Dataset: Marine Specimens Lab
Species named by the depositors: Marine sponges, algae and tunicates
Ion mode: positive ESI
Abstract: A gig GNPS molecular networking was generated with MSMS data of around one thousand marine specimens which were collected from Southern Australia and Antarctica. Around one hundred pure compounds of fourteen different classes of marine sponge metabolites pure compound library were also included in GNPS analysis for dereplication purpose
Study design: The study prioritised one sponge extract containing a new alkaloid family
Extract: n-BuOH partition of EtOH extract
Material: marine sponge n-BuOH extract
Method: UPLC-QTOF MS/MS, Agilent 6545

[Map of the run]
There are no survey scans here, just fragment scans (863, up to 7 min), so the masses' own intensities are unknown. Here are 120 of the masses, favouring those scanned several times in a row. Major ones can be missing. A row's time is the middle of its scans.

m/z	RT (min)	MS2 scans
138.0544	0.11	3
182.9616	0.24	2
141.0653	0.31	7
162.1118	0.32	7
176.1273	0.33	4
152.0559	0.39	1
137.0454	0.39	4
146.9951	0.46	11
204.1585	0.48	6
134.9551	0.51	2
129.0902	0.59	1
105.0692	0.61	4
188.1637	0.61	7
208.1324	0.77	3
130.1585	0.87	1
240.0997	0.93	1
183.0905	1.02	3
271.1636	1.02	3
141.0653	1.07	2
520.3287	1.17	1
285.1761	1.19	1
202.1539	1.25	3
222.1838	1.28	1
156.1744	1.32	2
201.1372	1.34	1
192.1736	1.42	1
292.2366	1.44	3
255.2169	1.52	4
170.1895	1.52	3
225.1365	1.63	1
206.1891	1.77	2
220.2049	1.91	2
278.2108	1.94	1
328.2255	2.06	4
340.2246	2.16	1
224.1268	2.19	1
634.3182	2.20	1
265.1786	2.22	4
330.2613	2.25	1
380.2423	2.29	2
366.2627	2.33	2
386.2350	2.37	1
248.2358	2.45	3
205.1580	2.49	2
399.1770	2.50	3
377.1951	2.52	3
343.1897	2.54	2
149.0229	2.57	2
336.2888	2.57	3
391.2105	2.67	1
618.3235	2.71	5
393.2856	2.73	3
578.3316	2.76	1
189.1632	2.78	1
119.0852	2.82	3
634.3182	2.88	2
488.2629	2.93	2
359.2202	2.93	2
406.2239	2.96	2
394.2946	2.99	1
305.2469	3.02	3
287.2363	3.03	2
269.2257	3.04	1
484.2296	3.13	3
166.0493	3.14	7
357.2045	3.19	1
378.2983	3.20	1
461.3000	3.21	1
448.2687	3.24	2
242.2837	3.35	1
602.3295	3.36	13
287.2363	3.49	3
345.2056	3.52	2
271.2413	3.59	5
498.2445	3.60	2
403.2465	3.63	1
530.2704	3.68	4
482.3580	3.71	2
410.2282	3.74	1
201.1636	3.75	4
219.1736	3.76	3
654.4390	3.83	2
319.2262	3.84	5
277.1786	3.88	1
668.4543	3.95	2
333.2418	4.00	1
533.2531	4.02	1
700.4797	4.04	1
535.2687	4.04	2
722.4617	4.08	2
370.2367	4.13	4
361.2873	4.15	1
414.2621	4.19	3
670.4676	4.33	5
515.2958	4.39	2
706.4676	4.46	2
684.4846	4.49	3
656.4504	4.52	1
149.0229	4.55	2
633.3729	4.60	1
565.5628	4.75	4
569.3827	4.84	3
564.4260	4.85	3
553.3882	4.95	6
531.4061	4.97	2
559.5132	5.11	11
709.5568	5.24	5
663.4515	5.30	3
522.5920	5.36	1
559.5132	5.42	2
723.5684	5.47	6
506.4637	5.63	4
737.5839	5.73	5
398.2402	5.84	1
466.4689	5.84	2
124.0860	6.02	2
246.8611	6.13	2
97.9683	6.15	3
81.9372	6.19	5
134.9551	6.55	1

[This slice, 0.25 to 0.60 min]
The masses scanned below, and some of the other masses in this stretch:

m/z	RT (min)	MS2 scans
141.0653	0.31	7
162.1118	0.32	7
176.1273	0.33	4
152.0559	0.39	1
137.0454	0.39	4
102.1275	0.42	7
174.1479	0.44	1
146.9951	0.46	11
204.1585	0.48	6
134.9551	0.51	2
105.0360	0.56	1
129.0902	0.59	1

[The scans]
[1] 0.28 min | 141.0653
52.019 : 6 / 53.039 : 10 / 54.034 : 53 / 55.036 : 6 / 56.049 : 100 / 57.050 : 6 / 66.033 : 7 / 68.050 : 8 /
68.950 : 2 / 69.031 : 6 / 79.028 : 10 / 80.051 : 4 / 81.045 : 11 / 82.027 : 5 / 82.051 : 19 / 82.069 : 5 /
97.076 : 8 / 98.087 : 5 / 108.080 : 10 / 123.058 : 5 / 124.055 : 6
Likely formula C6H8N2O2 ([M+H]+, ion C6H9N2O2+). Confidence 0.83.
Peaks:
m/z 97.076 C5H9N2+ (CO2 lost)
m/z 82.027 C4H4NO+ (C2H5NO lost)
m/z 81.045 C4H5N2+ (C2H4O2 lost)
m/z 79.028 C4H3N2+ (C2H6O2 lost)
m/z 68.050 C4H6N+ (C2H3NO2 lost)
m/z 66.033 C4H4N+ (C2H5NO2 lost)
m/z 56.049 C3H6N+ (C3H3NO2 lost)
m/z 54.034 C3H4N+ (C3H5NO2 lost)
m/z 53.039 C4H5+ (C2H4N2O2 lost)
m/z 52.019 C3H2N+ (C3H7NO2 lost)

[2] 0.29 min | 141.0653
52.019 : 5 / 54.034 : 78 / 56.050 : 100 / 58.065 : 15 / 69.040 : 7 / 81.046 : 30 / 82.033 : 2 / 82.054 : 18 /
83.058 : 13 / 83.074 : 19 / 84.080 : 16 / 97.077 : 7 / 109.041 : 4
Likely formula C6H8N2O2 ([M+H]+, ion C6H9N2O2+). Confidence 0.94.
Structure candidates for C6H8N2O2 [M+H]+, most likely first:
1,3-dimethyluracil, Cn1ccc(=O)n(C)c1=O, p=0.15
other, p=0.85
Peaks:
m/z 109.041 C5H5N2O+ (CH4O lost)
m/z 97.077 C5H9N2+ (CO2 lost)
m/z 81.046 C4H5N2+ (C2H4O2 lost)
m/z 58.065 C3H8N+ (C3HNO2 lost)
m/z 56.050 C3H6N+ (C3H3NO2 lost)
m/z 54.034 C3H4N+ (C3H5NO2 lost)
m/z 52.019 C3H2N+ (C3H7NO2 lost)

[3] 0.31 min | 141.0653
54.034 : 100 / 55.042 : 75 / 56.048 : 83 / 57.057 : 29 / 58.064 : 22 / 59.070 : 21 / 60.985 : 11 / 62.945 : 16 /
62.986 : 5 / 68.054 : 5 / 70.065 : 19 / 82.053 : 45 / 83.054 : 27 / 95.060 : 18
Likely formula C6H8N2O2 ([M+H]+, ion C6H9N2O2+). Confidence 0.74.
Structure candidates for C6H8N2O2 [M+H]+, most likely first:
1,3-dimethylimidazol-1-ium-2-carboxylic acid, Cn1cc[n+](C)c1C(=O)[O-], p=0.06
1,4-dimethylpyrazole-5-carboxylic acid, Cc1cnn(C)c1C(=O)O, p=0.04
other, p=0.90
Peaks:
m/z 95.060 C5H7N2+ (CH2O2 lost)
m/z 70.065 C4H8N+ (C2HNO2 lost)
m/z 58.064 C3H8N+ (C3HNO2 lost)
m/z 56.048 C3H6N+ (C3H3NO2 lost)
m/z 54.034 C3H4N+ (C3H5NO2 lost)

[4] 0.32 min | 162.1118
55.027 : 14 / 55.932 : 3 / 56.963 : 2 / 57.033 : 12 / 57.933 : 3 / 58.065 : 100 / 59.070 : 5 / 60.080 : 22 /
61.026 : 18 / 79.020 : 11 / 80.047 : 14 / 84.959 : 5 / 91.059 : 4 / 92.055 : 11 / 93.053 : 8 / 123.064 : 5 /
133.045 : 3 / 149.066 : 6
Composition C7H16NO3+; not identified further. Confidence 0.99.
Peaks:
m/z 60.080 C3H10N+
m/z 58.065 C3H8N+
m/z 57.033 C3H5O+

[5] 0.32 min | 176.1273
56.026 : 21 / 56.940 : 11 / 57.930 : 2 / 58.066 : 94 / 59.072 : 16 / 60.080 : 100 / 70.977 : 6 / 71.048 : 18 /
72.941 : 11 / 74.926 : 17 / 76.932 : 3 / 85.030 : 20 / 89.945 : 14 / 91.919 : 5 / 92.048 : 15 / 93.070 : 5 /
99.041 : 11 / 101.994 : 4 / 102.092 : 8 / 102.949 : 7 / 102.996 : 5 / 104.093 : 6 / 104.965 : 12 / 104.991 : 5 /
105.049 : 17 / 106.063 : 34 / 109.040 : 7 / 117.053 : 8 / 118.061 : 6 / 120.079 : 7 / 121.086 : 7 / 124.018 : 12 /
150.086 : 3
Likely formula C8H17NO3 ([M+H]+, ion C8H18NO3+). Confidence 0.91.
Peaks:
m/z 121.086 C5H13O3+ (C3H5N lost)
m/z 102.092 C5H12NO+ (C3H6O2 lost)
m/z 93.070 C7H9+
m/z 92.048 C6H6N+
m/z 71.048 C4H7O+
m/z 60.080 C3H10N+
m/z 58.066 C3H8N+

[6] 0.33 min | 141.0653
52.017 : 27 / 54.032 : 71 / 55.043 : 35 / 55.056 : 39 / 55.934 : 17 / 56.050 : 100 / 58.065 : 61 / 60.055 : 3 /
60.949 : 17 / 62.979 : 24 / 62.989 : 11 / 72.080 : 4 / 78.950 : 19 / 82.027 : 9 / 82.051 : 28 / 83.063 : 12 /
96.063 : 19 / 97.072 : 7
Likely formula C6H8N2O2 ([M+H]+, ion C6H9N2O2+). Confidence 0.92.
Structure candidates for C6H8N2O2 [M+H]+, most likely first:
1,3-dimethyluracil, Cn1ccc(=O)n(C)c1=O, p=0.17
gaboxadol, Oc1noc2c1CCNC2, p=0.07
other, p=0.76
Peaks:
m/z 58.065 C3H8N+ (C3HNO2 lost)
m/z 56.050 C3H6N+ (C3H3NO2 lost)
m/z 54.032 C3H4N+ (C3H5NO2 lost)
m/z 52.017 C3H2N+ (C3H7NO2 lost)

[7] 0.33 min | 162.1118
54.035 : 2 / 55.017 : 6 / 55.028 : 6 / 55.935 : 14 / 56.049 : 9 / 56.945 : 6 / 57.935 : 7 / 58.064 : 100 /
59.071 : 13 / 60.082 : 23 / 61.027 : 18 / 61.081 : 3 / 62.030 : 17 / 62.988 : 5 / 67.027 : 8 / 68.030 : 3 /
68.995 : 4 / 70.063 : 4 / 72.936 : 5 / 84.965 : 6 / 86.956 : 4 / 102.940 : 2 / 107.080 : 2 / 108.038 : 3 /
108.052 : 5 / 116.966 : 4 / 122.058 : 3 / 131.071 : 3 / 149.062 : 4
Composition C7H16NO3+; not identified further. Confidence 0.94.
Peaks:
m/z 61.027 C2H5O2+
m/z 60.082 C3H10N+
m/z 58.064 C3H8N+
m/z 56.049 C3H6N+
m/z 55.017 C3H3O+

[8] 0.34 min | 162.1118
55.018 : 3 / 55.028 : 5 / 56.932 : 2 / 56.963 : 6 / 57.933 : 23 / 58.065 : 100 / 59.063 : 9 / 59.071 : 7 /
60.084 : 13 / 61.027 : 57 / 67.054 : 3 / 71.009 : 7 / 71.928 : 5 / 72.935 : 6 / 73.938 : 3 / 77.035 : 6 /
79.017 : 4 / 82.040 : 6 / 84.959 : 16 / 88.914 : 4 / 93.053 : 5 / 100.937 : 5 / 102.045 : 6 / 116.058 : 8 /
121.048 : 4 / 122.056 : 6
Composition C7H16NO3+; not identified further. Confidence 0.91.
Peaks:
m/z 79.017 C5H3O+
m/z 61.027 C2H5O2+
m/z 58.065 C3H8N+

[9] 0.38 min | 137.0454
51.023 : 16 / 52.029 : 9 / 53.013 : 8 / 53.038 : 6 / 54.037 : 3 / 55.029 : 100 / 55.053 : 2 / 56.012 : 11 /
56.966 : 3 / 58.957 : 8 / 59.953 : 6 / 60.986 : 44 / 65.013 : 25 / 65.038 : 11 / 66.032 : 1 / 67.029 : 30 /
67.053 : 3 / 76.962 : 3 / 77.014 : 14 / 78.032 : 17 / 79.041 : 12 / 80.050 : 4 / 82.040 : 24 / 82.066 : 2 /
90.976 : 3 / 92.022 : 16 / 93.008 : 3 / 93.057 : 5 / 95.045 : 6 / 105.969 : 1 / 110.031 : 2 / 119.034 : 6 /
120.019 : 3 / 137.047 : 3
Likely formula C5H4N4O ([M+H]+, ion C5H5N4O+). Confidence 0.97.
Structure candidates for C5H4N4O [M+H]+, most likely first:
Hypoxanthine, Oc1ncnc2nc[nH]c12, p=0.29
Allopurinol, Oc1ncnc2n[nH]cc12, p=0.21
8H-purin-2-ol, Oc1ncc2c(n1)=NCN=2, p=0.06
1H-imidazo[4,5-d][1,2,6]oxadiazepine, C1=NOC=Nc2nc[nH]c21, p=0.04
other, p=0.40
Peaks:
m/z 119.034 C5H3N4+ (H2O lost)
m/z 82.040 C3H4N3+ (C2HNO lost)
m/z 77.014 C4HN2+ (CH4N2O lost)
m/z 67.029 C3H3N2+ (C2H2N2O lost)
m/z 65.013 C3HN2+ (C2H4N2O lost)
m/z 56.012 C2H2NO+ (C3H3N3 lost)
m/z 55.029 C2H3N2+ (C3H2N2O lost)
m/z 53.013 C2HN2+ (C3H4N2O lost)

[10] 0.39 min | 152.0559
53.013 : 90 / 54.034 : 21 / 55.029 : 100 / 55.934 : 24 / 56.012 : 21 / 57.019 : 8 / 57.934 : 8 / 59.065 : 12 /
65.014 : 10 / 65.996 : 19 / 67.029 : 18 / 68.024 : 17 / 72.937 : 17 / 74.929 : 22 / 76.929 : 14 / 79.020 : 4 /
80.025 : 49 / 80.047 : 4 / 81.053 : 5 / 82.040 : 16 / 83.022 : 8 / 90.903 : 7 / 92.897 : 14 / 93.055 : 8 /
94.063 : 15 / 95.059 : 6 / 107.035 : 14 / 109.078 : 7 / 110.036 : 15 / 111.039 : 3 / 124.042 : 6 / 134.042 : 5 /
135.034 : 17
Composition C5H6N5O+; not identified further. Confidence 1.00. Class: Imidazopyrimidines.
Peaks:
m/z 110.036 C4H4N3O+ (CH2N2 lost)
m/z 107.035 C4H3N4+ (CH3NO lost)
m/z 82.040 C3H4N3+ (C2H2N2O lost)
m/z 80.025 C3H2N3+ (C2H4N2O lost)
m/z 67.029 C3H3N2+ (C2H3N3O lost)
m/z 65.014 C3HN2+ (C2H5N3O lost)
m/z 56.012 C2H2NO+ (C3H4N4 lost)
m/z 55.029 C2H3N2+ (C3H3N3O lost)
m/z 54.034 C3H4N+ (C2H2N4O lost)
m/z 53.013 C2HN2+ (C3H5N3O lost)

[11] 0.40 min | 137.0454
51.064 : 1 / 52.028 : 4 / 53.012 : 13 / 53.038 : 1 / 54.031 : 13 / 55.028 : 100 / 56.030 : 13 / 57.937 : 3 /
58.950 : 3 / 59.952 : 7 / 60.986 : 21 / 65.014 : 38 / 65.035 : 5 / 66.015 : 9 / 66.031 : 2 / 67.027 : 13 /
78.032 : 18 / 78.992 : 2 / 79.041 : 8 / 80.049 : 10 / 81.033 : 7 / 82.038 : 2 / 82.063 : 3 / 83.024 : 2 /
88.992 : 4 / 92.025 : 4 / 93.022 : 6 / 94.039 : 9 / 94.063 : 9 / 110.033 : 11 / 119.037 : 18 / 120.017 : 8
Likely formula C5H4N4O ([M+H]+, ion C5H5N4O+). Confidence 0.98.
Structure candidates for C5H4N4O [M+H]+, most likely first:
Allopurinol, Oc1ncnc2n[nH]cc12, p=0.32
Hypoxanthine, Oc1ncnc2nc[nH]c12, p=0.16
other, p=0.52
Peaks:
m/z 110.033 C4H4N3O+ (HCN lost)
m/z 94.039 C4H4N3+ (HNCO lost)
m/z 65.014 C3HN2+ (C2H4N2O lost)
m/z 55.028 C2H3N2+ (C3H2N2O lost)
m/z 53.012 C2HN2+ (C3H4N2O lost)

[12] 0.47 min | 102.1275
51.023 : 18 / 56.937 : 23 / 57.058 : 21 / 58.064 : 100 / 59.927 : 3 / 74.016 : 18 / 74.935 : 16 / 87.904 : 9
Likely formula C6H15N ([M+H]+, ion C6H16N+). Confidence 0.98.
Peaks:
m/z 58.064 C3H8N+ (C3H8 lost)

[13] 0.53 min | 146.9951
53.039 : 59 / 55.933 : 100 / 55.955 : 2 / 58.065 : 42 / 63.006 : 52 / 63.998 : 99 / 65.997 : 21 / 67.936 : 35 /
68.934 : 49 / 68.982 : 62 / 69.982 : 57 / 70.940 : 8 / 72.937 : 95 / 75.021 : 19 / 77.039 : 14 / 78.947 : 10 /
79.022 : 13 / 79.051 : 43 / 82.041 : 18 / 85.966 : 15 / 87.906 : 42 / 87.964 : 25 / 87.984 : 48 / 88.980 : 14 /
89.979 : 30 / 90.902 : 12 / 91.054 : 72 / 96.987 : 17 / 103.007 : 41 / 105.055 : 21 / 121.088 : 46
Likely inorganic or metal-containing ion. A better scan would help confirm this. Confidence 0.75.

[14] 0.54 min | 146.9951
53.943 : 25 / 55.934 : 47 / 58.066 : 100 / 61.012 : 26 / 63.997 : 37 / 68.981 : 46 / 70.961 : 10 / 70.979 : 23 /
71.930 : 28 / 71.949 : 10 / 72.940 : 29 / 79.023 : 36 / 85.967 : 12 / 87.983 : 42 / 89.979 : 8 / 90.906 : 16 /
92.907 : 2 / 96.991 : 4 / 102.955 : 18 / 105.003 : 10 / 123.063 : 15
Likely inorganic or metal-containing ion. A better scan would help confirm this. Confidence 0.77.

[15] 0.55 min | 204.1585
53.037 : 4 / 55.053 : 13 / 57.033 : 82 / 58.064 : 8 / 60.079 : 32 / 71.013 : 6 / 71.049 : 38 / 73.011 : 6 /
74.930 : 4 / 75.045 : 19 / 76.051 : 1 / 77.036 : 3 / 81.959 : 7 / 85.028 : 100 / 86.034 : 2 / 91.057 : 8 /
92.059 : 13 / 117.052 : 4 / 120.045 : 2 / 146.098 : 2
Composition C10H22NO3+; not identified further. A better scan would help confirm this. Confidence 0.95.
Peaks:
m/z 85.028 C4H5O2+
m/z 75.045 C3H7O2+
m/z 71.049 C4H7O+
m/z 71.013 C3H3O2+
m/z 60.079 C3H10N+
m/z 58.064 C3H8N+
m/z 57.033 C3H5O+

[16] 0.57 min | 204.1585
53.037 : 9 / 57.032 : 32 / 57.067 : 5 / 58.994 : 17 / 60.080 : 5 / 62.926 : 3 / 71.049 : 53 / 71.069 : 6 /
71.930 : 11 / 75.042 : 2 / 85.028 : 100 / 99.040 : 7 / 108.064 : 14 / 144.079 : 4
Composition C10H22NO3+; not identified further. Confidence 0.97.
Peaks:
m/z 108.064 C3H10NO3+ (C7H12 lost)
m/z 85.028 C4H5O2+
m/z 71.049 C4H7O+
m/z 60.080 C3H10N+
m/z 57.032 C3H5O+

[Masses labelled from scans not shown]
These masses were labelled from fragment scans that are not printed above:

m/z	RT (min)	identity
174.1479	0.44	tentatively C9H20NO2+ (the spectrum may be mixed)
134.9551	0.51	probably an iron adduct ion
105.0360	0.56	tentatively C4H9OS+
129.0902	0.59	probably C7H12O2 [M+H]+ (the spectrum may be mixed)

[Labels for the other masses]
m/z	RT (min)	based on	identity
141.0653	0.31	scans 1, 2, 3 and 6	probably C6H8N2O2 [M+H]+
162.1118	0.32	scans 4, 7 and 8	C7H16NO3+
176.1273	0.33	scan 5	probably C8H17NO3 [M+H]+
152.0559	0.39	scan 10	C5H6N5O+
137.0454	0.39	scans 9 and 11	probably C5H4N4O [M+H]+
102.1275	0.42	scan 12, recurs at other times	probably C6H15N [M+H]+ (perhaps background, or a peak's tail)
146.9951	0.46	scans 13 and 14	probably an inorganic or metal-containing ion
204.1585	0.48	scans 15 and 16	probably C10H22NO3+